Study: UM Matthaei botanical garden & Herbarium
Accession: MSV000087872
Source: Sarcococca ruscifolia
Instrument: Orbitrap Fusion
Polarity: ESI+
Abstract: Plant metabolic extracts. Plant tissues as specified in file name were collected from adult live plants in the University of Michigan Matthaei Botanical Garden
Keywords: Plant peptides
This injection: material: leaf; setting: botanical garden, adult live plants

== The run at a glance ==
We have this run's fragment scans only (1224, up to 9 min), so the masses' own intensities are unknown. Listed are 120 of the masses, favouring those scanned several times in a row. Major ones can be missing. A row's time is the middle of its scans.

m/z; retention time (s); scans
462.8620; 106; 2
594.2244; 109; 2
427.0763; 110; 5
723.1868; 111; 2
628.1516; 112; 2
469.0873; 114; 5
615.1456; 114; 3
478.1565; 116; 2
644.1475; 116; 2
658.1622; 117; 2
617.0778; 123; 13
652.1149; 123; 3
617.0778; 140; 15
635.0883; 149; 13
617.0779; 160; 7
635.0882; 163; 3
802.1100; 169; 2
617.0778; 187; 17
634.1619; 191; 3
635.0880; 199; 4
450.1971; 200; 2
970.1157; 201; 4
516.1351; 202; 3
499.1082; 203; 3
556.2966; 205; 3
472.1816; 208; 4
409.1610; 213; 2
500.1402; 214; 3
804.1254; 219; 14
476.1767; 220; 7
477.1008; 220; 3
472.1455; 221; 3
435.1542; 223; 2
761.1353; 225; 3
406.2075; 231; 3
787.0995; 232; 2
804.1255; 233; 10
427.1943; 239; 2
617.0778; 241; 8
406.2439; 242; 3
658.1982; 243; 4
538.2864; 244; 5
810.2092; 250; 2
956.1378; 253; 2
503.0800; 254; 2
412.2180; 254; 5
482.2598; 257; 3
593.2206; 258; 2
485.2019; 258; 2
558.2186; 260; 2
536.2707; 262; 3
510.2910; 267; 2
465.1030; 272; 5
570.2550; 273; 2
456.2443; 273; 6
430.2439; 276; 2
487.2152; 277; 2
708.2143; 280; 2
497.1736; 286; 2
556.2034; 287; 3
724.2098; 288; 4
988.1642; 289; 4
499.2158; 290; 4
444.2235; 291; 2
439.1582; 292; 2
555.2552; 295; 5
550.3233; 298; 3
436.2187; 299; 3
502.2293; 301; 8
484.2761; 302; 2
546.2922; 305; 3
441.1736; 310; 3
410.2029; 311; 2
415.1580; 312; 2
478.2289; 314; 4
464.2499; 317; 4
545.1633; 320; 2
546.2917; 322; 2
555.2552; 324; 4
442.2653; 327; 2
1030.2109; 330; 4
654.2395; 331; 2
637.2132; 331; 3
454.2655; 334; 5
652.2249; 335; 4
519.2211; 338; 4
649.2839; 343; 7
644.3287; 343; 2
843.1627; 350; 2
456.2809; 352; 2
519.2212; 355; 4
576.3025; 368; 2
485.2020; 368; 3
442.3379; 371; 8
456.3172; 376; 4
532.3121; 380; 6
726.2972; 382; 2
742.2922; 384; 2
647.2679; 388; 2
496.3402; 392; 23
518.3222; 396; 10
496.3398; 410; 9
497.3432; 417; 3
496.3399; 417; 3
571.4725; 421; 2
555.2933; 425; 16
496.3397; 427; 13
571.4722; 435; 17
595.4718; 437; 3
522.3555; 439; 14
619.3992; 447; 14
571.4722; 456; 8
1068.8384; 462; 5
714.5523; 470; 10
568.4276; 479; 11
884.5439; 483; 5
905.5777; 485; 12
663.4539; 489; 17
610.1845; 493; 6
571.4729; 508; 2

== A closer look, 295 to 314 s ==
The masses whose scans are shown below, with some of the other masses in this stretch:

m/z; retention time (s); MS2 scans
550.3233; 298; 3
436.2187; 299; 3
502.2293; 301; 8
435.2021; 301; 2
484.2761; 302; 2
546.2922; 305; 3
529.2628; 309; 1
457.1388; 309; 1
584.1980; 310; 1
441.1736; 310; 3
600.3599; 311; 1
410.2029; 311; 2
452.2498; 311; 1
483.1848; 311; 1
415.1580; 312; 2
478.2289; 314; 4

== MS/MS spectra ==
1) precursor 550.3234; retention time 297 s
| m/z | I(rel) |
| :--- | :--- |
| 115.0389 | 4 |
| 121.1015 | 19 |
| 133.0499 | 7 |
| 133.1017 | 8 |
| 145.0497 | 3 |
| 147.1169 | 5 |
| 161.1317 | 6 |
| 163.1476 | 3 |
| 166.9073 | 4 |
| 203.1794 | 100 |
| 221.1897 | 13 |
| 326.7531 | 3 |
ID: C26H48NO11+; most likely C26H44O11 as [M+NH4]+. No structure assigned. (p = 0.94).
Peak assignments: 121.1015 C9H13+; 133.0499 C5H9O4+; 133.1017 C10H13+; 147.1169 C11H15+; 161.1317 C12H17+; 203.1794 C15H23+; 221.1897 C15H25O+

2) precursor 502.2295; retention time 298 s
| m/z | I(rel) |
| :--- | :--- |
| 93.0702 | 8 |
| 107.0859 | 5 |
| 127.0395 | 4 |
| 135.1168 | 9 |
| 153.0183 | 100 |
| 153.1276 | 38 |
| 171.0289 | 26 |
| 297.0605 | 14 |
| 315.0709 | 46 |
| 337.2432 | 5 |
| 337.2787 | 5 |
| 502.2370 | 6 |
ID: C23H36NO11+; most likely C23H32O11 as [M+NH4]+. No structure assigned. (p = 1.00).
Peak assignments: 93.0702 C7H9+; 107.0859 C8H11+; 135.1168 C10H15+; 153.0183 C7H5O4+; 153.1276 C10H17O+; 171.0289 C7H7O5+; 297.0605 C13H13O8+; 315.0709 C13H15O9+
Chance of each structure for C23H32O11 [M+NH4]+: CC1(C)OC2(C)CCC1CC2OC1OC(COC(=O)c2cc(O)c(O)c(O)c2)C(O)C(O)C1O: 24%; CC(C)(O)C1CC=C(COC2OC(COC(=O)c3cc(O)c(O)c(O)c3)C(O)C(O)C2O)CC1: 5%; none of these: 71%

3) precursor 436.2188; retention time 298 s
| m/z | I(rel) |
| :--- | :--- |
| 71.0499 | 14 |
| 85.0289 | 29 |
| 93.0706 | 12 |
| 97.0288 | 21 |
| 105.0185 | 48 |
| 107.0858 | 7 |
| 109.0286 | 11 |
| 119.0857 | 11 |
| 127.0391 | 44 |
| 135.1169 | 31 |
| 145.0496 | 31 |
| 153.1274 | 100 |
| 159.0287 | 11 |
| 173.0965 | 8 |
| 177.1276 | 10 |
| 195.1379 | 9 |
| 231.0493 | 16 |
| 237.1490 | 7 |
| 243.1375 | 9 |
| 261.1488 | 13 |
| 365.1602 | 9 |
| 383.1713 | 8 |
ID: C19H34NO10+; most likely C19H30O10 as [M+NH4]+. No structure assigned. (p = 0.99).
Peak assignments: 71.0499 C4H7O+; 85.0289 C4H5O2+; 93.0706 C7H9+; 97.0288 C5H5O2+; 105.0185 C3H5O4+; 107.0858 C8H11+; 109.0286 C6H5O2+; 119.0857 C9H11+; 127.0391 C6H7O3+; 135.1169 C10H15+; 145.0496 C6H9O4+; 153.1274 C10H17O+; 159.0287 C6H7O5+; 173.0965 C12H13O+; 177.1276 C12H17O+; 195.1379 C12H19O2+; 231.0493 C9H11O7+; 237.1490 C14H21O3+; 243.1375 C16H19O2+; 261.1488 C16H21O3+; 365.1602 C19H25O7+; 383.1713 C19H27O8+

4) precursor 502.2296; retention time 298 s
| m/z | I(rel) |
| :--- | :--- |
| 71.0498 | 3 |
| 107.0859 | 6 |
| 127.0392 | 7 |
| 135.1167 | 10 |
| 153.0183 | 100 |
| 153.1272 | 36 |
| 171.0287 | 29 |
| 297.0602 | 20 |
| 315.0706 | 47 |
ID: C23H36NO11+; most likely C23H32O11 as [M+NH4]+. No structure assigned. (p = 1.00).
Peak assignments: 107.0859 C8H11+; 127.0392 C6H7O3+; 135.1167 C10H15+; 153.0183 C7H5O4+; 153.1272 C10H17O+; 171.0287 C7H7O5+; 297.0602 C13H13O8+; 315.0706 C13H15O9+
Chance of each structure for C23H32O11 [M+NH4]+: CC1(C)OC2(C)CCC1CC2OC1OC(COC(=O)c2cc(O)c(O)c(O)c2)C(O)C(O)C1O: 24%; CC(C)(O)C1CC=C(COC2OC(COC(=O)c3cc(O)c(O)c(O)c3)C(O)C(O)C2O)CC1: 5%; none of these: 71%

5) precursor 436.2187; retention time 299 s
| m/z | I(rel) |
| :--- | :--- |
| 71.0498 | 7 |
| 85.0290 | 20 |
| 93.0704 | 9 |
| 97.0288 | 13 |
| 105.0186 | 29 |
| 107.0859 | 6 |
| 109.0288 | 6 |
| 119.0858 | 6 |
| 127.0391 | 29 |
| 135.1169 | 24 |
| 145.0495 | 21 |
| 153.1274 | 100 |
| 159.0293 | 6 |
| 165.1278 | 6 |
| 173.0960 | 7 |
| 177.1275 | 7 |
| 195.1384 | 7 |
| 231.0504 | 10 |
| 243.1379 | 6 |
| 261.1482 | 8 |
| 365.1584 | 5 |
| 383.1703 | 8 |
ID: C19H34NO10+; most likely C19H30O10 as [M+NH4]+. No structure assigned. (p = 0.99).
Peak assignments: 71.0498 C4H7O+; 85.0290 C4H5O2+; 93.0704 C7H9+; 97.0288 C5H5O2+; 105.0186 C3H5O4+; 107.0859 C8H11+; 109.0288 C6H5O2+; 119.0858 C9H11+; 127.0391 C6H7O3+; 135.1169 C10H15+; 145.0495 C6H9O4+; 153.1274 C10H17O+; 159.0293 C6H7O5+; 165.1278 C11H17O+; 173.0960 C12H13O+; 177.1275 C12H17O+; 195.1384 C12H19O2+; 231.0504 C9H11O7+; 243.1379 C16H19O2+; 261.1482 C16H21O3+; 383.1703 C19H27O8+

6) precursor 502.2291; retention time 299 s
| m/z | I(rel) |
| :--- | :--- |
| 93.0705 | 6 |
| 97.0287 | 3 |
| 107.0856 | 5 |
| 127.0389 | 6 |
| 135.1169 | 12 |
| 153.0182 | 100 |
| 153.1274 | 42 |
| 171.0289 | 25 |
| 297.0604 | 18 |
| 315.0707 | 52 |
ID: C23H36NO11+; most likely C23H32O11 as [M+NH4]+. No structure assigned. (p = 1.00).
Peak assignments: 93.0705 C7H9+; 107.0856 C8H11+; 127.0389 C6H7O3+; 135.1169 C10H15+; 153.0182 C7H5O4+; 153.1274 C10H17O+; 171.0289 C7H7O5+; 297.0604 C13H13O8+; 315.0707 C13H15O9+
Chance of each structure for C23H32O11 [M+NH4]+: CC1(C)OC2(C)CCC1CC2OC1OC(COC(=O)c2cc(O)c(O)c(O)c2)C(O)C(O)C1O: 24%; CC(C)(O)C1CC=C(COC2OC(COC(=O)c3cc(O)c(O)c(O)c3)C(O)C(O)C2O)CC1: 5%; none of these: 71%

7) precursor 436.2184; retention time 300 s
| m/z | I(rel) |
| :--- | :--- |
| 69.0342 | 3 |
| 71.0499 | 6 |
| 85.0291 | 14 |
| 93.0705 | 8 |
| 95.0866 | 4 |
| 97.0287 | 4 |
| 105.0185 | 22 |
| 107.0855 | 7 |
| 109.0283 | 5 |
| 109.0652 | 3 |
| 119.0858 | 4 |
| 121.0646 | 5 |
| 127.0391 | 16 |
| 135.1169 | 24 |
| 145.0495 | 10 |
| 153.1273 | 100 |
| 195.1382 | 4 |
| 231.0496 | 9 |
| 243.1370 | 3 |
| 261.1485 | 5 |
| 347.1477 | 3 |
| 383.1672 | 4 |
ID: C19H34NO10+; most likely C19H30O10 as [M+NH4]+. No structure assigned. (p = 0.98).
Peak assignments: 71.0499 C4H7O+; 85.0291 C4H5O2+; 93.0705 C7H9+; 97.0287 C5H5O2+; 105.0185 C3H5O4+; 107.0855 C8H11+; 109.0283 C6H5O2+; 119.0858 C9H11+; 121.0646 C8H9O+; 127.0391 C6H7O3+; 135.1169 C10H15+; 145.0495 C6H9O4+; 153.1273 C10H17O+; 231.0496 C9H11O7+; 261.1485 C16H21O3+

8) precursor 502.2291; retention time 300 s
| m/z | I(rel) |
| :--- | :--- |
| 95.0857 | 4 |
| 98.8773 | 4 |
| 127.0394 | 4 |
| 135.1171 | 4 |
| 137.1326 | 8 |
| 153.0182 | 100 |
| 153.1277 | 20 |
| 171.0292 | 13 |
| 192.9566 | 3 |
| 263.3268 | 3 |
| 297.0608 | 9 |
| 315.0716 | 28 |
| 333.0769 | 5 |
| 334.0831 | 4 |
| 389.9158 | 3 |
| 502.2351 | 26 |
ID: C23H36NO11+; most likely C23H32O11 as [M+NH4]+. No structure assigned. (p = 0.97).
Peak assignments: 135.1171 C10H15+; 137.1326 C10H17+; 153.0182 C7H5O4+; 153.1277 C10H17O+; 171.0292 C7H7O5+; 297.0608 C13H13O8+; 315.0716 C13H15O9+
Chance of each structure for C23H32O11 [M+NH4]+: CC1(C)OC2(C)CCC1CC2OC1OC(COC(=O)c2cc(O)c(O)c(O)c2)C(O)C(O)C1O: 24%; CC(C)(O)C1CC=C(COC2OC(COC(=O)c3cc(O)c(O)c(O)c3)C(O)C(O)C2O)CC1: 5%; none of these: 71%

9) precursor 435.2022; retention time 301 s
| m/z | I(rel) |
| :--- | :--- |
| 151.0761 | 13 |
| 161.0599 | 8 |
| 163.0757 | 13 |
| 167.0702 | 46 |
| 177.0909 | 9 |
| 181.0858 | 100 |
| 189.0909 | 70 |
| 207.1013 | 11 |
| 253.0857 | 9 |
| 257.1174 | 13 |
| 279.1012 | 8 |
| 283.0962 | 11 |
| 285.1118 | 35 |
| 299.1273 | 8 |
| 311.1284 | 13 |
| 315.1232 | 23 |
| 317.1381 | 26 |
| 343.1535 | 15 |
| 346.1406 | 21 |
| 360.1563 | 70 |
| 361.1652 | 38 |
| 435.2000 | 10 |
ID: Composition C23H31O8+; not identified further. (p = 0.99).
Peak assignments: 151.0761 C9H11O2+; 161.0599 C10H9O2+; 163.0757 C10H11O2+; 167.0702 C9H11O3+; 177.0909 C11H13O2+; 181.0858 C10H13O3+; 189.0909 C12H13O2+; 207.1013 C12H15O3+; 257.1174 C16H17O3+; 285.1118 C17H17O4+; 299.1273 C18H19O4+; 315.1232 C18H19O5+; 317.1381 C18H21O5+; 343.1535 C20H23O5+; 346.1406 C19H22O6+•; 360.1563 C20H24O6+•; 361.1652 C20H25O6+; 435.2000 C23H31O8+ precursor

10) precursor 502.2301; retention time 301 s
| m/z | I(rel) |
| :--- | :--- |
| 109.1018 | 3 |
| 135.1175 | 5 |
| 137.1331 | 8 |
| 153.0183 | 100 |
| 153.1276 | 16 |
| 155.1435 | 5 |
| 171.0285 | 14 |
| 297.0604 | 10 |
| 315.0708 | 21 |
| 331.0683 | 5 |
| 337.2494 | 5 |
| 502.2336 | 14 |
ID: C23H36NO11+; most likely C23H32O11 as [M+NH4]+. No structure assigned. (p = 0.96).
Peak assignments: 135.1175 C10H15+; 137.1331 C10H17+; 153.0183 C7H5O4+; 153.1276 C10H17O+; 155.1435 C10H19O+; 171.0285 C7H7O5+; 297.0604 C13H13O8+; 315.0708 C13H15O9+; 502.2336 C23H36NO11+ precursor
Chance of each structure for C23H32O11 [M+NH4]+: CC1(C)OC2(C)CCC1CC2OC1OC(COC(=O)c2cc(O)c(O)c(O)c2)C(O)C(O)C1O: 24%; CC(C)(O)C1CC=C(COC2OC(COC(=O)c3cc(O)c(O)c(O)c3)C(O)C(O)C2O)CC1: 5%; none of these: 71%

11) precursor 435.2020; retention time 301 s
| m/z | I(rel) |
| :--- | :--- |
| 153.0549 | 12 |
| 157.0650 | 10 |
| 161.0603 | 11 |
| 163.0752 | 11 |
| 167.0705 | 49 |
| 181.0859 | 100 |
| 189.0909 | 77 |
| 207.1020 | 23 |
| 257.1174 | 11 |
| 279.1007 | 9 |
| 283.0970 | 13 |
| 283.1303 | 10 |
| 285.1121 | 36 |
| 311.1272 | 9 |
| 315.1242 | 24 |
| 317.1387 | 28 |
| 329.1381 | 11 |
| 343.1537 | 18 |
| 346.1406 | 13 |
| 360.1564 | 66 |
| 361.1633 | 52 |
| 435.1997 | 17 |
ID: Composition C23H31O8+; not identified further. (p = 0.99).
Peak assignments: 153.0549 C8H9O3+; 157.0650 C11H9O+; 161.0603 C10H9O2+; 163.0752 C10H11O2+; 167.0705 C9H11O3+; 181.0859 C10H13O3+; 189.0909 C12H13O2+; 207.1020 C12H15O3+; 257.1174 C16H17O3+; 285.1121 C17H17O4+; 315.1242 C18H19O5+; 317.1387 C18H21O5+; 329.1381 C19H21O5+; 343.1537 C20H23O5+; 346.1406 C19H22O6+•; 360.1564 C20H24O6+•; 435.1997 C23H31O8+ precursor

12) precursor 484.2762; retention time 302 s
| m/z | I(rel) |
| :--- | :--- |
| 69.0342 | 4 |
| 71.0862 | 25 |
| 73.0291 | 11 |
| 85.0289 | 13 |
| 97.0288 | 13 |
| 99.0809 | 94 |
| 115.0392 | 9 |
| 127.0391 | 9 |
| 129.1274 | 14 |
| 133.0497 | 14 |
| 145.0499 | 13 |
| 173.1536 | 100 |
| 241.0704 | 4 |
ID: C21H42NO11+; most likely C21H38O11 as [M+NH4]+. No structure assigned. (p = 0.98).
Peak assignments: 71.0862 C5H11+; 73.0291 C3H5O2+; 85.0289 C4H5O2+; 97.0288 C5H5O2+; 99.0809 C6H11O+; 115.0392 C5H7O3+; 127.0391 C6H7O3+; 129.1274 C8H17O+; 133.0497 C5H9O4+; 145.0499 C6H9O4+; 173.1536 C10H21O2+

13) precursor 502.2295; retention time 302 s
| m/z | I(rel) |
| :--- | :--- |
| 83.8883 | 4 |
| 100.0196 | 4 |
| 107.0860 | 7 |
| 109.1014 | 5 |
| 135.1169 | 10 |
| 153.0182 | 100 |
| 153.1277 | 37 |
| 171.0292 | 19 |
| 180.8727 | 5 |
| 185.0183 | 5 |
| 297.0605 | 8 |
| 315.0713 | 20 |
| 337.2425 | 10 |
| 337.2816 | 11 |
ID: C23H36NO11+; most likely C23H32O11 as [M+NH4]+. No structure assigned. (p = 0.97). Likely class: Benzene and substituted derivatives.
Peak assignments: 107.0860 C8H11+; 109.1014 C8H13+; 135.1169 C10H15+; 153.0182 C7H5O4+; 153.1277 C10H17O+; 171.0292 C7H7O5+; 297.0605 C13H13O8+; 315.0713 C13H15O9+
Chance of each structure for C23H32O11 [M+NH4]+: CC1(C)OC2(C)CCC1CC2OC1OC(COC(=O)c2cc(O)c(O)c(O)c2)C(O)C(O)C1O: 24%; CC(C)(O)C1CC=C(COC2OC(COC(=O)c3cc(O)c(O)c(O)c3)C(O)C(O)C2O)CC1: 5%; none of these: 71%

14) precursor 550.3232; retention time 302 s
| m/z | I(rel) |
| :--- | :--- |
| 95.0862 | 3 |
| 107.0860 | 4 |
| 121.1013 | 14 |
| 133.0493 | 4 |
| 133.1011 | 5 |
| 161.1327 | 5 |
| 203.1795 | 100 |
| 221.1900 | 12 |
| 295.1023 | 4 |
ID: C26H48NO11+; most likely C26H44O11 as [M+NH4]+. No structure assigned. (p = 0.95).
Peak assignments: 121.1013 C9H13+; 133.1011 C10H13+; 161.1327 C12H17+; 203.1795 C15H23+; 221.1900 C15H25O+

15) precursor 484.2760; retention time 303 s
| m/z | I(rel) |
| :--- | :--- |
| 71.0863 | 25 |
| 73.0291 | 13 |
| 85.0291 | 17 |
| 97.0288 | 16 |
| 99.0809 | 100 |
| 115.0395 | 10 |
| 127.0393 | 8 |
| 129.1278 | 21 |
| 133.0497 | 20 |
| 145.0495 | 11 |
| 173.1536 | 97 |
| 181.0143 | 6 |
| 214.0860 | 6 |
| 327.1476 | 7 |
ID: C21H42NO11+; most likely C21H38O11 as [M+NH4]+. No structure assigned. (p = 0.97).
Peak assignments: 71.0863 C5H11+; 73.0291 C3H5O2+; 85.0291 C4H5O2+; 97.0288 C5H5O2+; 99.0809 C6H11O+; 115.0395 C5H7O3+; 127.0393 C6H7O3+; 129.1278 C8H17O+; 133.0497 C5H9O4+; 145.0495 C6H9O4+; 173.1536 C10H21O2+; 181.0143 C8H5O5+; 214.0860 C13H12NO2+

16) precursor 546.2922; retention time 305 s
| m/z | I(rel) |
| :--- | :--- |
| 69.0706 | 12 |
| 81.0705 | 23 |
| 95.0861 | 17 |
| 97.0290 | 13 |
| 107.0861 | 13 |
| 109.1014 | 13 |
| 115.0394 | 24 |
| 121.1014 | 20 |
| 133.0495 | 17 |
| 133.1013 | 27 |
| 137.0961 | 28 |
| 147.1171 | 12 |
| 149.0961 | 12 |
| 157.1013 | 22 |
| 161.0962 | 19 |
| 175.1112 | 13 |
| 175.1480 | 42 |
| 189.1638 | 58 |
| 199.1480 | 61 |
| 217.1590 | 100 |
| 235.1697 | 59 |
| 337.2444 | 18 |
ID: C26H44NO11+; most likely C26H40O11 as [M+NH4]+. No structure assigned. (p = 0.94).
Peak assignments: 69.0706 C5H9+; 81.0705 C6H9+; 95.0861 C7H11+; 97.0290 C5H5O2+; 107.0861 C8H11+; 109.1014 C8H13+; 115.0394 C5H7O3+; 121.1014 C9H13+; 133.0495 C5H9O4+; 133.1013 C10H13+; 137.0961 C9H13O+; 147.1171 C11H15+; 149.0961 C10H13O+; 157.1013 C12H13+; 161.0962 C11H13O+; 175.1112 C12H15O+; 175.1480 C13H19+; 189.1638 C14H21+; 199.1480 C15H19+; 217.1590 C15H21O+; 235.1697 C15H23O2+

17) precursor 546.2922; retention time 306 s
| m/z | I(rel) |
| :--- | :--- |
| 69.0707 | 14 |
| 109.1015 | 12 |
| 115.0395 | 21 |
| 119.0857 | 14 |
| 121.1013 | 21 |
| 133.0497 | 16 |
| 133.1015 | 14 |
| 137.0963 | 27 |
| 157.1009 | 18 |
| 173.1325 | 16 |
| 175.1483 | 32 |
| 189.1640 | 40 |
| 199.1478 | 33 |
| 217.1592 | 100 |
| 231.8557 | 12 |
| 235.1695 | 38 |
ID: C26H44NO11+; most likely C26H40O11 as [M+NH4]+. No structure assigned. (p = 0.81).
Peak assignments: 69.0707 C5H9+; 109.1015 C8H13+; 115.0395 C5H7O3+; 119.0857 C9H11+; 121.1013 C9H13+; 133.0497 C5H9O4+; 133.1015 C10H13+; 137.0963 C9H13O+; 157.1009 C12H13+; 173.1325 C13H17+; 175.1483 C13H19+; 189.1640 C14H21+; 199.1478 C15H19+; 217.1592 C15H21O+; 235.1695 C15H23O2+

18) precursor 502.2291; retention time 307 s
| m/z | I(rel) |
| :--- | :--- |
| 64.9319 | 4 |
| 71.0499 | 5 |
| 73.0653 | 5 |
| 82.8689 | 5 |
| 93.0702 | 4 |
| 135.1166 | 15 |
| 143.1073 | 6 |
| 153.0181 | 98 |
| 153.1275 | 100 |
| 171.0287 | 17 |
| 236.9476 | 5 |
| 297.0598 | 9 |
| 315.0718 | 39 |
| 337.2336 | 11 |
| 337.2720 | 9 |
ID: C23H36NO11+; most likely C23H32O11 as [M+NH4]+. No structure assigned. (p = 0.98).
Peak assignments: 71.0499 C4H7O+; 73.0653 C4H9O+; 93.0702 C7H9+; 135.1166 C10H15+; 143.1073 C8H15O2+; 153.0181 C7H5O4+; 153.1275 C10H17O+; 171.0287 C7H7O5+; 297.0598 C13H13O8+; 315.0718 C13H15O9+
Chance of each structure for C23H32O11 [M+NH4]+: CC1(C)OC2(C)CCC1CC2OC1OC(COC(=O)c2cc(O)c(O)c(O)c2)C(O)C(O)C1O: 24%; CC(C)(O)C1CC=C(COC2OC(COC(=O)c3cc(O)c(O)c(O)c3)C(O)C(O)C2O)CC1: 5%; none of these: 71%

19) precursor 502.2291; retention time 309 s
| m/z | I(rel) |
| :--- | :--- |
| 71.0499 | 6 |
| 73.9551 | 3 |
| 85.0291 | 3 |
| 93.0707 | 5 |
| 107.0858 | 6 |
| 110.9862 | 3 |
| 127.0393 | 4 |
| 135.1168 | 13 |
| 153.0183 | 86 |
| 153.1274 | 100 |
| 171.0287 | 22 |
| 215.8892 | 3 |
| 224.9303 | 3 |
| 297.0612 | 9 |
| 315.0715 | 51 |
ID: C23H36NO11+; most likely C23H32O11 as [M+NH4]+. No structure assigned. (p = 0.99).
Peak assignments: 71.0499 C4H7O+; 93.0707 C7H9+; 107.0858 C8H11+; 135.1168 C10H15+; 153.0183 C7H5O4+; 153.1274 C10H17O+; 171.0287 C7H7O5+; 297.0612 C13H13O8+; 315.0715 C13H15O9+
Chance of each structure for C23H32O11 [M+NH4]+: CC1(C)OC2(C)CCC1CC2OC1OC(COC(=O)c2cc(O)c(O)c(O)c2)C(O)C(O)C1O: 24%; CC(C)(O)C1CC=C(COC2OC(COC(=O)c3cc(O)c(O)c(O)c3)C(O)C(O)C2O)CC1: 5%; none of these: 71%

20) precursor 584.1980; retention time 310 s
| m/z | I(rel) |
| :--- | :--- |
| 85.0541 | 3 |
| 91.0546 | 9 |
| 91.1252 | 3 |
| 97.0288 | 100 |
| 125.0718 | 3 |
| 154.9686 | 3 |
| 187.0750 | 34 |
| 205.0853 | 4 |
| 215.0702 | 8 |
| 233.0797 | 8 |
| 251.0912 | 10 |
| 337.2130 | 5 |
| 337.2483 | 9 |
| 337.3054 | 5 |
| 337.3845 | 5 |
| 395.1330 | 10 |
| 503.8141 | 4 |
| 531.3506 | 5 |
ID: Best ion formula, uncertain: C26H34NO14+. (p = 0.75).
Peak assignments: 91.0546 C7H7+; 97.0288 C5H5O2+; 187.0750 C12H11O2+; 205.0853 C12H13O3+; 215.0702 C13H11O3+; 251.0912 C13H15O5+; 395.1330 C19H23O9+

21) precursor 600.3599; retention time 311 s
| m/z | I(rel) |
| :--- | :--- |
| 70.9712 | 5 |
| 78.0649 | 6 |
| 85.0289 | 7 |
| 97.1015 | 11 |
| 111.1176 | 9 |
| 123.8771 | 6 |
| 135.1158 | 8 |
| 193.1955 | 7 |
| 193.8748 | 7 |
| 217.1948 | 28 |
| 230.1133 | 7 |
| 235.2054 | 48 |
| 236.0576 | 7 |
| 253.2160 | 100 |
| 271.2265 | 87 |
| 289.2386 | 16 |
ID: Small ions: 97.1015 C7H13+, 85.0289 C4H5O2+.

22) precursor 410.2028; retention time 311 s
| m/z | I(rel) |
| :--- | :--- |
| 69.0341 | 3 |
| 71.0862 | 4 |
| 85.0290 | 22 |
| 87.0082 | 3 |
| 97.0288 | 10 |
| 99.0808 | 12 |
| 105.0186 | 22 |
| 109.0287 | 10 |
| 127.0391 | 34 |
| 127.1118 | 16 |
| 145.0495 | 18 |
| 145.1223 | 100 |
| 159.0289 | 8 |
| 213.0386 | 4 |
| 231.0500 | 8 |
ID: C17H32NO10+; most likely C17H28O10 as [M+NH4]+. No structure assigned. (p = 0.99).
Peak assignments: 85.0290 C4H5O2+; 97.0288 C5H5O2+; 99.0808 C6H11O+; 105.0186 C3H5O4+; 109.0287 C6H5O2+; 127.0391 C6H7O3+; 127.1118 C8H15O+; 145.0495 C6H9O4+; 145.1223 C8H17O2+; 159.0289 C6H7O5+
Chance of each structure for C17H28O10 [M+NH4]+: CCCCCC(=O)CCOC1OC(COC(=O)CC(=O)O)C(O)C(O)C1O (in silico): 21%; none of these: 79%

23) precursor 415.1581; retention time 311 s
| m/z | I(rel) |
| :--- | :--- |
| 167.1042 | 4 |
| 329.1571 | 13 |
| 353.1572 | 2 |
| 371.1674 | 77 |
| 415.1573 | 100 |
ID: Elutes with scan 22, and together they fit one molecule, C17H28O10, as [M+NH4]+ there and [M+Na]+ here. The ion is then C17H28NaO10+.
Peak assignments: 167.1042 C8H16NaO2+; 329.1571 C14H26NaO7+; 371.1674 C16H28NaO8+; 415.1573 C17H28NaO10+ precursor

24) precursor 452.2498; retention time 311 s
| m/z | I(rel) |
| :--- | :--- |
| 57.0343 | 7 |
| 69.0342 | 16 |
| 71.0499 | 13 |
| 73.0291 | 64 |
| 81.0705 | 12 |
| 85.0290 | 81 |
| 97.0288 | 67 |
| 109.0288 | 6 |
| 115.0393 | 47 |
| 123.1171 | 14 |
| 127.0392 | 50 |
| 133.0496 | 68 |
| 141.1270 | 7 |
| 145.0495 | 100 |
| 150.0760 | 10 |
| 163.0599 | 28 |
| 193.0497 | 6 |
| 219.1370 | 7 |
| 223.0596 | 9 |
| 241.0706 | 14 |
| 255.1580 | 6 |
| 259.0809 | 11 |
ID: C20H38NO10+; most likely C20H34O10 as [M+NH4]+. No structure assigned. (p = 0.99).
Peak assignments: 57.0343 C3H5O+; 69.0342 C4H5O+; 71.0499 C4H7O+; 73.0291 C3H5O2+; 81.0705 C6H9+; 85.0290 C4H5O2+; 97.0288 C5H5O2+; 109.0288 C6H5O2+; 115.0393 C5H7O3+; 123.1171 C9H15+; 127.0392 C6H7O3+; 133.0496 C5H9O4+; 141.1270 C9H17O+; 145.0495 C6H9O4+; 150.0760 C5H12NO4+; 163.0599 C6H11O5+; 193.0497 C10H9O4+; 223.0596 C11H11O5+; 241.0706 C11H13O6+

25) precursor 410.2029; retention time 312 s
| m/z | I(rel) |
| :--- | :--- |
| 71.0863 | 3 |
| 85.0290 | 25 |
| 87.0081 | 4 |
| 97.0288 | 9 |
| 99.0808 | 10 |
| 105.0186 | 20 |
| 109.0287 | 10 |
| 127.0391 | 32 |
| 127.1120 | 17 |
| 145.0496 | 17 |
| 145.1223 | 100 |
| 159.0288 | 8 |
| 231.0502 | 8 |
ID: C17H32NO10+; most likely C17H28O10 as [M+NH4]+. No structure assigned. (p = 0.99).
Peak assignments: 85.0290 C4H5O2+; 97.0288 C5H5O2+; 99.0808 C6H11O+; 105.0186 C3H5O4+; 109.0287 C6H5O2+; 127.0391 C6H7O3+; 127.1120 C8H15O+; 145.0496 C6H9O4+; 145.1223 C8H17O2+; 159.0288 C6H7O5+
Chance of each structure for C17H28O10 [M+NH4]+: CCCCCC(=O)CCOC1OC(COC(=O)CC(=O)O)C(O)C(O)C1O (in silico): 21%; none of these: 79%

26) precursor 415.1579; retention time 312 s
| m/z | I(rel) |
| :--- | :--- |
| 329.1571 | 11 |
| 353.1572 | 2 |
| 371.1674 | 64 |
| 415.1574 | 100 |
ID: Comes out with scan 22, and together they fit one molecule, C17H28O10, as [M+NH4]+ there and [M+Na]+ here. The ion is then C17H28NaO10+.
Peak assignments: 329.1571 C14H26NaO7+; 371.1674 C16H28NaO8+; 415.1574 C17H28NaO10+ precursor

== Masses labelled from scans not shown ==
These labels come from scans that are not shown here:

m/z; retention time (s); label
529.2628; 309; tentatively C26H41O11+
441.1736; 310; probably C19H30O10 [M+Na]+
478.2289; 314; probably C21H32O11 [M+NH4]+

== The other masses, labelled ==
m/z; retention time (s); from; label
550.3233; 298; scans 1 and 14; probably C26H44O11 [M+NH4]+
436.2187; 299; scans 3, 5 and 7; probably C19H30O10 [M+NH4]+
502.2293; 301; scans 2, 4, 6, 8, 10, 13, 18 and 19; probably C23H32O11 [M+NH4]+
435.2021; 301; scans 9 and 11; C23H31O8+
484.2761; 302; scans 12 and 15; probably C21H38O11 [M+NH4]+
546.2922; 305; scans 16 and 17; probably C26H40O11 [M+NH4]+
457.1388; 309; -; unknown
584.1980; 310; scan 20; tentatively C26H34NO14+
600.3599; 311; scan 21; unknown
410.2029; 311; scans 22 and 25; probably C17H28O10 [M+NH4]+
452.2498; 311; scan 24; probably C20H34O10 [M+NH4]+
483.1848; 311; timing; probably [M+Na]+ of the molecule that gives 478.2289 (C21H32O11)
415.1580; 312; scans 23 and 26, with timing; probably [M+Na]+ of the molecule that gives 410.2029 (C17H28O10)

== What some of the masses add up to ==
- At 311 s, 2 masses probably come from one molecule, C17H28O10: 410.2029 [M+NH4]+ and 415.1580 [M+Na]+.
- At 314 s, 2 masses probably come from one molecule, C21H32O11: 478.2289 [M+NH4]+ and 483.1848 [M+Na]+.